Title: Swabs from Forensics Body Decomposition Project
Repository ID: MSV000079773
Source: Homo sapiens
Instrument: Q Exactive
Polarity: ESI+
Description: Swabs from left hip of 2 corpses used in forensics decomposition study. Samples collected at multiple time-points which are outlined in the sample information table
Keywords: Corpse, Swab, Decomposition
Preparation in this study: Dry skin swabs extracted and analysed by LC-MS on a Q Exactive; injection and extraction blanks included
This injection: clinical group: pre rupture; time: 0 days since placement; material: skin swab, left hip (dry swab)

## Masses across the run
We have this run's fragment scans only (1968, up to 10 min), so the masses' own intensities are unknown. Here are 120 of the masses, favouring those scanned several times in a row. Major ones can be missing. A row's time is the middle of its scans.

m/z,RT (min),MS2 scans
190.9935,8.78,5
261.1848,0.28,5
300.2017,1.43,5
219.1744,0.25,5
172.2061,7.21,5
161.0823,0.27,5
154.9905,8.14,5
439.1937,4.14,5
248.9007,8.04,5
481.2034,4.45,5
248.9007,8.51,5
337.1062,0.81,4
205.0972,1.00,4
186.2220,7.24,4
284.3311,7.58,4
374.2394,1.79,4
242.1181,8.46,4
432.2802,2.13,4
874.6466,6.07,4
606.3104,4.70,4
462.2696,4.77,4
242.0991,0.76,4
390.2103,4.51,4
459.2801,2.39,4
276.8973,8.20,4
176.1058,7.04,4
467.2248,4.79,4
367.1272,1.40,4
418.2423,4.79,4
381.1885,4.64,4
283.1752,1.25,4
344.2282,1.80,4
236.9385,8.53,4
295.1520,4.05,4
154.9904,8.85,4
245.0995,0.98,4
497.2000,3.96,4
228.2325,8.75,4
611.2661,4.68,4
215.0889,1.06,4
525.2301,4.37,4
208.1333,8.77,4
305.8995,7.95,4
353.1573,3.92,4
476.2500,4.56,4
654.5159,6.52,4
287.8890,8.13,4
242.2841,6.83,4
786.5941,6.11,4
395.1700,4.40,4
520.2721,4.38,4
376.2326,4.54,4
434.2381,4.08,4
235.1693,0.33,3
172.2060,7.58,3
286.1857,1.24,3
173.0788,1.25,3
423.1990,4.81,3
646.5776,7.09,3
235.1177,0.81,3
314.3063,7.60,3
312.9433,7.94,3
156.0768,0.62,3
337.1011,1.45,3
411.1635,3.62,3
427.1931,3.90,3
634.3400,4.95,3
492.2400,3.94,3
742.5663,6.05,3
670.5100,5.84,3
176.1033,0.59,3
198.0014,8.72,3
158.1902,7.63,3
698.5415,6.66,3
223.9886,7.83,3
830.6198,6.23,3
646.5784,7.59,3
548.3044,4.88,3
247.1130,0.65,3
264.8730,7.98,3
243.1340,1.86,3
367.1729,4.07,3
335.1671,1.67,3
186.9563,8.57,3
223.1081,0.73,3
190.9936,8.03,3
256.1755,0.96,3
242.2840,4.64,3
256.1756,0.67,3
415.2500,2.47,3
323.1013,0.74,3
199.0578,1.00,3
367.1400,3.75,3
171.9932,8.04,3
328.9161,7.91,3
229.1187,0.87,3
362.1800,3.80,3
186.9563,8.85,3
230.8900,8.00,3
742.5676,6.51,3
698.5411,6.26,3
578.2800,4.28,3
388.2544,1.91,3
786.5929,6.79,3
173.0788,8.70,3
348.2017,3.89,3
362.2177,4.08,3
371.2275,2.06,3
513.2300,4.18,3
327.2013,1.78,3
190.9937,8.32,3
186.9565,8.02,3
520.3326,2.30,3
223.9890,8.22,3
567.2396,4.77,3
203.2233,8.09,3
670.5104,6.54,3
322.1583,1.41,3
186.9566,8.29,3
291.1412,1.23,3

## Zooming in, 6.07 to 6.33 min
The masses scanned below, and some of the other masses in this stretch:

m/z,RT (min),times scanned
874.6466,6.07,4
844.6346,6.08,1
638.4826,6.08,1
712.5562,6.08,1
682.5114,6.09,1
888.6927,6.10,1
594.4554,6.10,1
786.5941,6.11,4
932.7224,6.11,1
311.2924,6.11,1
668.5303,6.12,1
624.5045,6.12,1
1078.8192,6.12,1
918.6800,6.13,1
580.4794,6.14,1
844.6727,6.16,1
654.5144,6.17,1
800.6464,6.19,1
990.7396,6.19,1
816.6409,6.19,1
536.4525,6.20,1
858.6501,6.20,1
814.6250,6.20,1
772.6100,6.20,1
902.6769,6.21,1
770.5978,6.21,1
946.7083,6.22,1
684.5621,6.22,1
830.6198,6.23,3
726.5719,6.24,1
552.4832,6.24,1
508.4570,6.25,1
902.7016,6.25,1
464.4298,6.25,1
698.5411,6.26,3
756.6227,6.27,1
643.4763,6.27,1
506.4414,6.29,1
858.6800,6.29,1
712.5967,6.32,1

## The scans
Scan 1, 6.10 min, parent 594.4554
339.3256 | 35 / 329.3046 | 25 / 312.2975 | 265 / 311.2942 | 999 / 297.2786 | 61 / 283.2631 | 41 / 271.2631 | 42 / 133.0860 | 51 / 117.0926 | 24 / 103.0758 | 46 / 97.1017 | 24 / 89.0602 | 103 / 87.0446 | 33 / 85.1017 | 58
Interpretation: Fragments with one fitting formula: 89.0602 C4H9O2+, 85.1017 C6H13+. Tentative formulas, best first: C31H64NO9+ 0.10.

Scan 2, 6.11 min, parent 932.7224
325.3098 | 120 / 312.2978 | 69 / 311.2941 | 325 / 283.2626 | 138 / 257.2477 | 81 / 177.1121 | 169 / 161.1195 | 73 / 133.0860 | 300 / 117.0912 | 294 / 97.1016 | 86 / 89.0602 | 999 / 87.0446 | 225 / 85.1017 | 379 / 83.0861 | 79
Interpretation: Best ion formula, uncertain: C48H102NO15+. This scan alone may not settle the call.
Peak formulas, by exact mass:
- 325.3098 = C21H41O2+
- 311.2941 = C20H39O2+
- 283.2626 = C18H35O2+
- 257.2477 = C16H33O2+
- 117.0912 = C6H13O2+
- 97.1016 = C7H13+
- 89.0602 = C4H9O2+
- 87.0446 = C4H7O2+
- 85.1017 = C6H13+
- 83.0861 = C6H11+

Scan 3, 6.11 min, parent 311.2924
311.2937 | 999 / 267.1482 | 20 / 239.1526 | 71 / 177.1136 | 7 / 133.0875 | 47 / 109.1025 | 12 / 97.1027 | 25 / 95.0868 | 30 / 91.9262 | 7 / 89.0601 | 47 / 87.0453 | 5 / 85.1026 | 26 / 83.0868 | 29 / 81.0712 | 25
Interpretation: The ion is C20H39O2+. Possibly formed in the source.

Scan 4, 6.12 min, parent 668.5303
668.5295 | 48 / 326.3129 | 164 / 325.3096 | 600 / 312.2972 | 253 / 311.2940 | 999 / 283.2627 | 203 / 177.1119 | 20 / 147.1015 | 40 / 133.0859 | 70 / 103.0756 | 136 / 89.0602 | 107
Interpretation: Fragments with one fitting formula: 89.0602 C4H9O2+. Tentative formulas, best first: C35H74NO10+ 0.20.

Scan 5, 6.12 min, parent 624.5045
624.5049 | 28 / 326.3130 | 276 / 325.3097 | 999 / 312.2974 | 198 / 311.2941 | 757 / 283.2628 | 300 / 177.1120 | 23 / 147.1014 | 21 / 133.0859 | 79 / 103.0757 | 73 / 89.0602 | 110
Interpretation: Likely formula C33H66O9 ([M+NH4]+, ion C33H70NO9+).
Peak formulas, by exact mass:
- 624.5049 = C33H70NO9+ precursor
- 325.3097 = C21H41O2+
- 311.2941 = C20H39O2+
- 283.2628 = C18H35O2+
- 103.0757 = C5H11O2+

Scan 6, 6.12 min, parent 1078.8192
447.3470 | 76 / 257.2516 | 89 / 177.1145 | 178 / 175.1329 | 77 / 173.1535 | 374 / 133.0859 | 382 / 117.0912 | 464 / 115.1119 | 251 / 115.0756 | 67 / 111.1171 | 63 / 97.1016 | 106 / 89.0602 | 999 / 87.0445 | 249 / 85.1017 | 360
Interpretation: Fragments with one fitting formula: 111.1171 C8H15+, 97.1016 C7H13+, 89.0602 C4H9O2+, 87.0445 C4H7O2+, 85.1017 C6H13+. Possible markers: 89.0602 (polyethylene glycol unit).

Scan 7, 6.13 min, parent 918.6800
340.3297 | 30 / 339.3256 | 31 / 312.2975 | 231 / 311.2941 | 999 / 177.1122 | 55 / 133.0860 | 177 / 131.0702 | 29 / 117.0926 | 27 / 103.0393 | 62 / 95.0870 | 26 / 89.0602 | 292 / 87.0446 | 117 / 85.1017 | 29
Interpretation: Tentatively CCCCCCCCCCCCCCCCCC(=O)OCCOCCOCCOCCOCCOCCOCCOCCOCCOCCOCCOCCOCCOCCO or a related isomer (C46H92O16, [M+NH4]+). Class: Fatty Acyls.
Peak formulas, by exact mass:
- 311.2941 = C20H39O2+
- 103.0393 = C4H7O3+
- 89.0602 = C4H9O2+
- 87.0446 = C4H7O2+

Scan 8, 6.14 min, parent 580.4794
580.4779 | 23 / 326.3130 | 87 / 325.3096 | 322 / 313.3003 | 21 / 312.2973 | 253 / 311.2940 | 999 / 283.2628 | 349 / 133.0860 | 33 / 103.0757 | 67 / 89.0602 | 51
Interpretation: Best ion formula, uncertain: C31H66NO8+.
Peak formulas, by exact mass:
- 580.4779 = C31H66NO8+ precursor
- 311.2940 = C20H39O2+
- 283.2628 = C18H35O2+
- 103.0757 = C5H11O2+

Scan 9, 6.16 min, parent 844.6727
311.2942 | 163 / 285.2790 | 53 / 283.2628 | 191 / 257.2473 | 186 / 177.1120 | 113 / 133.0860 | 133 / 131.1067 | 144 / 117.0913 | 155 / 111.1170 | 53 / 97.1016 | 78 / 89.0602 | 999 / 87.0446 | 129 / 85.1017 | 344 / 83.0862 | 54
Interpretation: Likely formula C44H90O13 ([M+NH4]+, ion C44H94NO13+). Class: Organooxygen compounds.
Peak formulas, by exact mass:
- 311.2942 = C20H39O2+
- 285.2790 = C18H37O2+
- 283.2628 = C18H35O2+
- 257.2473 = C16H33O2+
- 131.1067 = C7H15O2+
- 117.0913 = C6H13O2+
- 111.1170 = C8H15+
- 97.1016 = C7H13+
- 87.0446 = C4H7O2+
- 85.1017 = C6H13+
- 83.0862 = C6H11+

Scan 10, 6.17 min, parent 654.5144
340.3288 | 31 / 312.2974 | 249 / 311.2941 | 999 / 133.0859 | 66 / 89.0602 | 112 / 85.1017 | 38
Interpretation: Likely CCCCCCCCCCCCCCCCCC(=O)OCCOCCOCCOCCOCCOCCOCCOCCO or a close isomer (C34H68O10, [M+NH4]+).
Peak formulas, by exact mass:
- 311.2941 = C20H39O2+

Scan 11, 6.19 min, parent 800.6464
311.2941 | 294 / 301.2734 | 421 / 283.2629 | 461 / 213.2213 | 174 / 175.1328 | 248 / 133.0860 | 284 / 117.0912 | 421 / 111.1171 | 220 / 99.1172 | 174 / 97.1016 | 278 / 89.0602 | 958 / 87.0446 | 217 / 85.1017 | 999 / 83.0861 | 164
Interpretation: Likely formula C42H86O12 ([M+NH4]+, ion C42H90NO12+).
Peak formulas, by exact mass:
- 311.2941 = C20H39O2+
- 301.2734 = C18H37O3+
- 283.2629 = C18H35O2+
- 213.2213 = C14H29O+
- 175.1328 = C9H19O3+
- 117.0912 = C6H13O2+
- 111.1171 = C8H15+
- 99.1172 = C7H15+
- 97.1016 = C7H13+
- 87.0446 = C4H7O2+
- 85.1017 = C6H13+
- 83.0861 = C6H11+
Chance of each structure for C42H86O12 [M+NH4]+:
- CCCCCCCCCCCCCCOCC(C)OCC(C)OCC(C)OCC(C)OCC(C)OCC(C)OCCOCCOCCOCCOCCO (0.25)
- none of these (0.75)

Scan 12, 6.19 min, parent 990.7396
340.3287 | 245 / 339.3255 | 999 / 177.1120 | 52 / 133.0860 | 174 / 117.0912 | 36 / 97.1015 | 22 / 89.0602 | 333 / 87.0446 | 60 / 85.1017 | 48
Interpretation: Fragments with one fitting formula: 89.0602 C4H9O2+, 87.0446 C4H7O2+. Possible markers: 89.0602 (polyethylene glycol unit).

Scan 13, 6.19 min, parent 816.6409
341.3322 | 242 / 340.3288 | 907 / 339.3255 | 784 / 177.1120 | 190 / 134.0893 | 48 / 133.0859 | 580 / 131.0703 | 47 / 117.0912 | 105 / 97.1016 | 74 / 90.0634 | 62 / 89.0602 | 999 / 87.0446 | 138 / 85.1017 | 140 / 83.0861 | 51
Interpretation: Likely formula C42H86O13 ([M+NH4]+, ion C42H90NO13+).
Peak formulas, by exact mass:
- 339.3255 = C22H43O2+
- 131.0703 = C6H11O3+
- 117.0912 = C6H13O2+
- 97.1016 = C7H13+
- 89.0602 = C4H9O2+
- 87.0446 = C4H7O2+
- 85.1017 = C6H13+
- 83.0861 = C6H11+
Chance of each structure for C42H86O13 [M+NH4]+:
- CCCCCCCCCCCCCCCCCCOCCOCCOCCOCCOCCOCCOCCOCCOCCOCCOCCOCCO (0.19)
- none of these (0.81)

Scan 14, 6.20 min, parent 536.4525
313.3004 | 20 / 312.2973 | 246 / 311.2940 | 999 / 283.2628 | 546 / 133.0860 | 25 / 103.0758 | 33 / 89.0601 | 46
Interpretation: The ion is C29H62NO7+. Much of the strong signal is not assigned to this ion.

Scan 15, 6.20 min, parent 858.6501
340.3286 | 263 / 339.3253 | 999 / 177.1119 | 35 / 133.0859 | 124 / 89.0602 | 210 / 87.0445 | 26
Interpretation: Likely formula C44H88O14 ([M+NH4]+, ion C44H92NO14+).
Peak formulas, by exact mass:
- 339.3253 = C22H43O2+
- 89.0602 = C4H9O2+
Chance of each structure for C44H88O14 [M+NH4]+:
- CCCCCCCCCCCCCCCCCCCC(=O)OCCOCCOCCOCCOCCOCCOCCOCCOCCOCCOCCOCCO (in silico) (0.18)
- CCCCCCCCC=CCCCCCCCCOCCOCCOCCOCCOCCOCCOCCOCCOCCOCCOCCOCCOCCO (in silico) (0.03)
- none of these (0.79)

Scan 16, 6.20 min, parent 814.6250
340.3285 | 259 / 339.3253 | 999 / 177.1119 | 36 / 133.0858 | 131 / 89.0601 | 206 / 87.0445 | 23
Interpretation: Likely formula C42H84O13 ([M+NH4]+, ion C42H88NO13+).
Peak formulas, by exact mass:
- 339.3253 = C22H43O2+
- 89.0601 = C4H9O2+
Chance of each structure for C42H84O13 [M+NH4]+:
- CCCCCCCCCCCCCCCCCCCC(=O)OCCOCCOCCOCCOCCOCCOCCOCCOCCOCCOCCO (in silico) (0.19)
- none of these (0.81)

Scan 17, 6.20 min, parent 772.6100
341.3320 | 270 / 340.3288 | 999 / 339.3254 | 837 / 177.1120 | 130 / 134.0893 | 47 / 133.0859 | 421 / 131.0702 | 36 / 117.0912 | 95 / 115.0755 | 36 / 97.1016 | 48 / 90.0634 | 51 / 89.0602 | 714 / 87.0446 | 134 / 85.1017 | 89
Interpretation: Fragments with one fitting formula: 89.0602 C4H9O2+, 87.0446 C4H7O2+, 85.1017 C6H13+. Possible markers: 89.0602 (polyethylene glycol unit).

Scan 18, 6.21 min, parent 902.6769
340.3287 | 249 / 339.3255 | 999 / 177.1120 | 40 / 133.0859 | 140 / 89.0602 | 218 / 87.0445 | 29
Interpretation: Tentatively CCCCCCCCCCCCCCCCCCCC(=O)OCCOCCOCCOCCOCCOCCOCCOCCOCCOCCOCCOCCOCCO or a related isomer (C46H92O15, [M+NH4]+).
Peak formulas, by exact mass:
- 339.3255 = C22H43O2+
- 89.0602 = C4H9O2+

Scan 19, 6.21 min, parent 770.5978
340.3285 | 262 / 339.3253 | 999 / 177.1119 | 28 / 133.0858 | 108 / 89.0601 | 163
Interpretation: Likely formula C40H80O12 ([M+NH4]+, ion C40H84NO12+).
Peak formulas, by exact mass:
- 339.3253 = C22H43O2+
- 89.0601 = C4H9O2+
Chance of each structure for C40H80O12 [M+NH4]+:
- CCCCCCCCCCCCCCCCCCCC(=O)OCCOCCOCCOCCOCCOCCOCCOCCOCCOCCO (in silico) (0.14)
- CCCCCCCCC=CCCCCCCCCOCCOCCOCCOCCOCCOCCOCCOCCOCCOCCOCCO (in silico) (0.03)
- none of these (0.83)

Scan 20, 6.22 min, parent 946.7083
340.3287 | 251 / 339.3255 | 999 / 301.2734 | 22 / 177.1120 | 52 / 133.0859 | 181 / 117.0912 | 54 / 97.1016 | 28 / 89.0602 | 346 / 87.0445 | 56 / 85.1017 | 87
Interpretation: Best ion formula, uncertain: C48H100NO16+. Another ion of the same compound would help confirm this.
Peak formulas, by exact mass:
- 339.3255 = C22H43O2+
- 117.0912 = C6H13O2+
- 89.0602 = C4H9O2+
- 87.0445 = C4H7O2+
- 85.1017 = C6H13+

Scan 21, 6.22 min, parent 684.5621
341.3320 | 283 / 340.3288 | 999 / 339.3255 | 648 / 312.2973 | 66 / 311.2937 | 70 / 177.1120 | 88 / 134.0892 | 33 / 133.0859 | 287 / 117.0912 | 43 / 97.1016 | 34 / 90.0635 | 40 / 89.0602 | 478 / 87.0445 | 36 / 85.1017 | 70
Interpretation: The ion is C36H78NO10+. Class: Organooxygen compounds.
Peak formulas, by exact mass:
- 339.3255 = C22H43O2+
- 311.2937 = C20H39O2+
- 117.0912 = C6H13O2+
- 85.1017 = C6H13+

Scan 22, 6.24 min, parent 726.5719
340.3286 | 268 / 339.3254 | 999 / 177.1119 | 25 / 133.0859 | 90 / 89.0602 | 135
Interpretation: Likely formula C38H76O11 ([M+NH4]+, ion C38H80NO11+).
Peak formulas, by exact mass:
- 339.3254 = C22H43O2+
Chance of each structure for C38H76O11 [M+NH4]+:
- CCCCCCCCC=CCCCCCCCCOCCOCCOCCOCCOCCOCCOCCOCCOCCOCCO (0.23)
- CCCCCCCCCCCCCCCCCCCC(=O)OCCOCCOCCOCCOCCOCCOCCOCCOCCO (in silico) (0.11)
- none of these (0.66)

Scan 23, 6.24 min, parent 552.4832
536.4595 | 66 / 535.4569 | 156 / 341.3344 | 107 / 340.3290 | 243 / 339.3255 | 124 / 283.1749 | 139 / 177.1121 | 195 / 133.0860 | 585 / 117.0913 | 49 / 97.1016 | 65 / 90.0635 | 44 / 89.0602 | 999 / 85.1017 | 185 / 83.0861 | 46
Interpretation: Likely CCCCCCCCCCCCCCCCCCOCCOCCOCCOCCOCCOCCO or a close isomer (C30H62O7, [M+NH4]+). Class: Organooxygen compounds.
Peak formulas, by exact mass:
- 535.4569 = C30H63O7+ (NH3 lost)
- 283.1749 = C12H27O7+
- 117.0913 = C6H13O2+
- 97.1016 = C7H13+
- 85.1017 = C6H13+
- 83.0861 = C6H11+

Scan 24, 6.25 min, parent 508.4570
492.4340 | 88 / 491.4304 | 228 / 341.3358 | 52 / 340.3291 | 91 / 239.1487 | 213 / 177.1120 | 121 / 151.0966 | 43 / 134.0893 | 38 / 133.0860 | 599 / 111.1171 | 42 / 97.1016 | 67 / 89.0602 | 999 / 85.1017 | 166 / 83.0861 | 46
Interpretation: Tentatively 2-[2-[2-[2-(2-octadecoxyethoxy)ethoxy]ethoxy]ethoxy]ethanol, CCCCCCCCCCCCCCCCCCOCCOCCOCCOCCOCCO or a related isomer (C28H58O6, [M+NH4]+).
Peak formulas, by exact mass:
- 491.4304 = C28H59O6+ (NH3 lost)
- 239.1487 = C10H23O6+
- 151.0966 = C6H15O4+
- 111.1171 = C8H15+
- 97.1016 = C7H13+
- 85.1017 = C6H13+
- 83.0861 = C6H11+

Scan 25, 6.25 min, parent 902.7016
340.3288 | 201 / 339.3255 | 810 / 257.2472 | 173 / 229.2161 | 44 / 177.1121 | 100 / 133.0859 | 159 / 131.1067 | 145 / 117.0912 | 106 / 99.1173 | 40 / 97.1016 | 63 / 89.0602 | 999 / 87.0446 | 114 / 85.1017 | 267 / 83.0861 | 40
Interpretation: Fragments with one fitting formula: 97.1016 C7H13+, 89.0602 C4H9O2+, 87.0446 C4H7O2+, 85.1017 C6H13+. Possible markers: 89.0602 (polyethylene glycol unit).

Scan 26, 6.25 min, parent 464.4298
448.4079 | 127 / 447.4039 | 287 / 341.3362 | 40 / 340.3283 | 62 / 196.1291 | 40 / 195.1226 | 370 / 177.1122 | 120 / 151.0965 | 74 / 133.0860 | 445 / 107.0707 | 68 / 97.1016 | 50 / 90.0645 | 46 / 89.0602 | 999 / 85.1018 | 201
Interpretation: Tentatively 2-[2-[2-(2-octadecoxyethoxy)ethoxy]ethoxy]ethanol, CCCCCCCCCCCCCCCCCCOCCOCCOCCOCCO or a related isomer (C26H54O5, [M+NH4]+).
Peak formulas, by exact mass:
- 447.4039 = C26H55O5+ (NH3 lost)
- 195.1226 = C8H19O5+
- 151.0965 = C6H15O4+
- 107.0707 = C4H11O3+
- 97.1016 = C7H13+
- 85.1018 = C6H13+

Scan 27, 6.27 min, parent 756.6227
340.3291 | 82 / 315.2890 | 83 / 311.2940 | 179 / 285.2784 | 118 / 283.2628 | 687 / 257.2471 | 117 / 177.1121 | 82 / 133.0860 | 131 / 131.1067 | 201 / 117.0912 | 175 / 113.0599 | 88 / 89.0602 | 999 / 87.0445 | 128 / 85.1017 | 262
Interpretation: Likely formula C40H82O11 ([M+NH4]+, ion C40H86NO11+). This scan alone may not settle the call.
Peak formulas, by exact mass:
- 315.2890 = C19H39O3+
- 311.2940 = C20H39O2+
- 285.2784 = C18H37O2+
- 283.2628 = C18H35O2+
- 257.2471 = C16H33O2+
- 131.1067 = C7H15O2+
- 117.0912 = C6H13O2+
- 113.0599 = C6H9O2+
- 87.0445 = C4H7O2+
- 85.1017 = C6H13+

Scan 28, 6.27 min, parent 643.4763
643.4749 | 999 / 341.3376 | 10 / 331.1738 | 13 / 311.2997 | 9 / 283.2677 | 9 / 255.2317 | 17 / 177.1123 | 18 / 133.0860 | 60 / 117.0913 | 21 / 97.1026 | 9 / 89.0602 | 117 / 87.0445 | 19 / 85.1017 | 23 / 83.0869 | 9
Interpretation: Fragments with one fitting formula: 89.0602 C4H9O2+, 87.0445 C4H7O2+, 85.1017 C6H13+. Possible markers: 89.0602 (polyethylene glycol unit).

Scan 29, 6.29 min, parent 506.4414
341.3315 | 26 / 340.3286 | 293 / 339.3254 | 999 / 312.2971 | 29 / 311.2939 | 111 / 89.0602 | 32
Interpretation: Likely formula C28H56O6 ([M+NH4]+, ion C28H60NO6+). Much of the strong signal is not assigned to this ion.

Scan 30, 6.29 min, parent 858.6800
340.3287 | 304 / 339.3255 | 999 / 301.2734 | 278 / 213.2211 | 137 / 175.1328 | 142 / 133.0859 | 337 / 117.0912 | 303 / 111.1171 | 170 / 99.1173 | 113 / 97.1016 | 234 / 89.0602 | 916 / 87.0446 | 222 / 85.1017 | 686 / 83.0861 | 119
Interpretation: Likely formula C45H92O13 ([M+NH4]+, ion C45H96NO13+). Class: Organooxygen compounds.
Peak formulas, by exact mass:
- 339.3255 = C22H43O2+
- 301.2734 = C18H37O3+
- 213.2211 = C14H29O+
- 175.1328 = C9H19O3+
- 117.0912 = C6H13O2+
- 111.1171 = C8H15+
- 99.1173 = C7H15+
- 97.1016 = C7H13+
- 87.0446 = C4H7O2+
- 85.1017 = C6H13+
- 83.0861 = C6H11+

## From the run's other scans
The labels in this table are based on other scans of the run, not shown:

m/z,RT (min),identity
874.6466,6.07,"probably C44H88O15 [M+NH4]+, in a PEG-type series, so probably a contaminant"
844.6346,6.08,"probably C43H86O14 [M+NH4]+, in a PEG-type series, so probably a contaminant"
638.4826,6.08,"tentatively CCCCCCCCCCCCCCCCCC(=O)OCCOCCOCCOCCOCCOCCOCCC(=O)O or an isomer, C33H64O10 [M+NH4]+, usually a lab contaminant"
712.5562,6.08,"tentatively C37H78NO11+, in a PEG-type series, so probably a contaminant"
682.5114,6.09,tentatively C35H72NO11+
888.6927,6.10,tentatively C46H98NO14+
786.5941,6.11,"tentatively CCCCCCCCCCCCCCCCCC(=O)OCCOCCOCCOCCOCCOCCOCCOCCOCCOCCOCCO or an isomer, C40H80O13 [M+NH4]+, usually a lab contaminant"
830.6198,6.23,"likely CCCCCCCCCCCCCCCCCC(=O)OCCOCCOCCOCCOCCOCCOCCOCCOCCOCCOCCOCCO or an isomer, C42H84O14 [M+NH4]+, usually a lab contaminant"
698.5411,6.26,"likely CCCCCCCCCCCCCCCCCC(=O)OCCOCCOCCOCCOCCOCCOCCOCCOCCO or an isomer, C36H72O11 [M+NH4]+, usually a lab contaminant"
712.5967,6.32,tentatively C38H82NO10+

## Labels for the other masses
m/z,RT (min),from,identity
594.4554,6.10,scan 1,unassigned
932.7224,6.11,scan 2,tentatively C48H102NO15+
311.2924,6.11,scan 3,probably C20H39O2+
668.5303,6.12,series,"likely a PEG-type polymer or detergent, one of a series with steps of C2H4O"
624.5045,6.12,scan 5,"probably C33H66O9 [M+NH4]+, in a PEG-type series, so probably a contaminant"
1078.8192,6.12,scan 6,unassigned
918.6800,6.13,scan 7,"tentatively CCCCCCCCCCCCCCCCCC(=O)OCCOCCOCCOCCOCCOCCOCCOCCOCCOCCOCCOCCOCCOCCO or an isomer, C46H92O16 [M+NH4]+, usually a lab contaminant"
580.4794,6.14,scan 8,"tentatively C31H66NO8+, in a PEG-type series, so probably a contaminant"
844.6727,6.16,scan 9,probably C44H90O13 [M+NH4]+
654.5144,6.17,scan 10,"likely CCCCCCCCCCCCCCCCCC(=O)OCCOCCOCCOCCOCCOCCOCCOCCO or an isomer, C34H68O10 [M+NH4]+, usually a lab contaminant"
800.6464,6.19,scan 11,probably C42H86O12 [M+NH4]+
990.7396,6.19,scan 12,unassigned
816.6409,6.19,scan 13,probably C42H86O13 [M+NH4]+
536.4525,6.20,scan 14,"probably C29H62NO7+ (the spectrum may be mixed), in a PEG-type series, so probably a contaminant"
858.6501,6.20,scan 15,probably C44H88O14 [M+NH4]+
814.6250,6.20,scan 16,probably C42H84O13 [M+NH4]+
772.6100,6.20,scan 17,unassigned
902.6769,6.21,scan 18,"tentatively CCCCCCCCCCCCCCCCCCCC(=O)OCCOCCOCCOCCOCCOCCOCCOCCOCCOCCOCCOCCOCCO or an isomer, C46H92O15 [M+NH4]+, usually a lab contaminant"
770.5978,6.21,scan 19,probably C40H80O12 [M+NH4]+
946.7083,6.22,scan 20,tentatively C48H100NO16+
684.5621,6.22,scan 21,C36H78NO10+
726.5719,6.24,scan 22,probably C38H76O11 [M+NH4]+
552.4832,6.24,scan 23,"likely CCCCCCCCCCCCCCCCCCOCCOCCOCCOCCOCCOCCO or an isomer, C30H62O7 [M+NH4]+, usually a lab contaminant"
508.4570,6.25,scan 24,"tentatively 2-[2-[2-[2-(2-octadecoxyethoxy)ethoxy]ethoxy]ethoxy]ethanol or an isomer, C28H58O6 [M+NH4]+, usually a lab contaminant"
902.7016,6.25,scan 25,unassigned
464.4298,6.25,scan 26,"tentatively 2-[2-[2-(2-octadecoxyethoxy)ethoxy]ethoxy]ethanol or an isomer, C26H54O5 [M+NH4]+, usually a lab contaminant"
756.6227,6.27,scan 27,probably C40H82O11 [M+NH4]+
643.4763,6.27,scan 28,unassigned
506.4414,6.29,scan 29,probably C28H56O6 [M+NH4]+ (the spectrum may be mixed)
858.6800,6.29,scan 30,probably C45H92O13 [M+NH4]+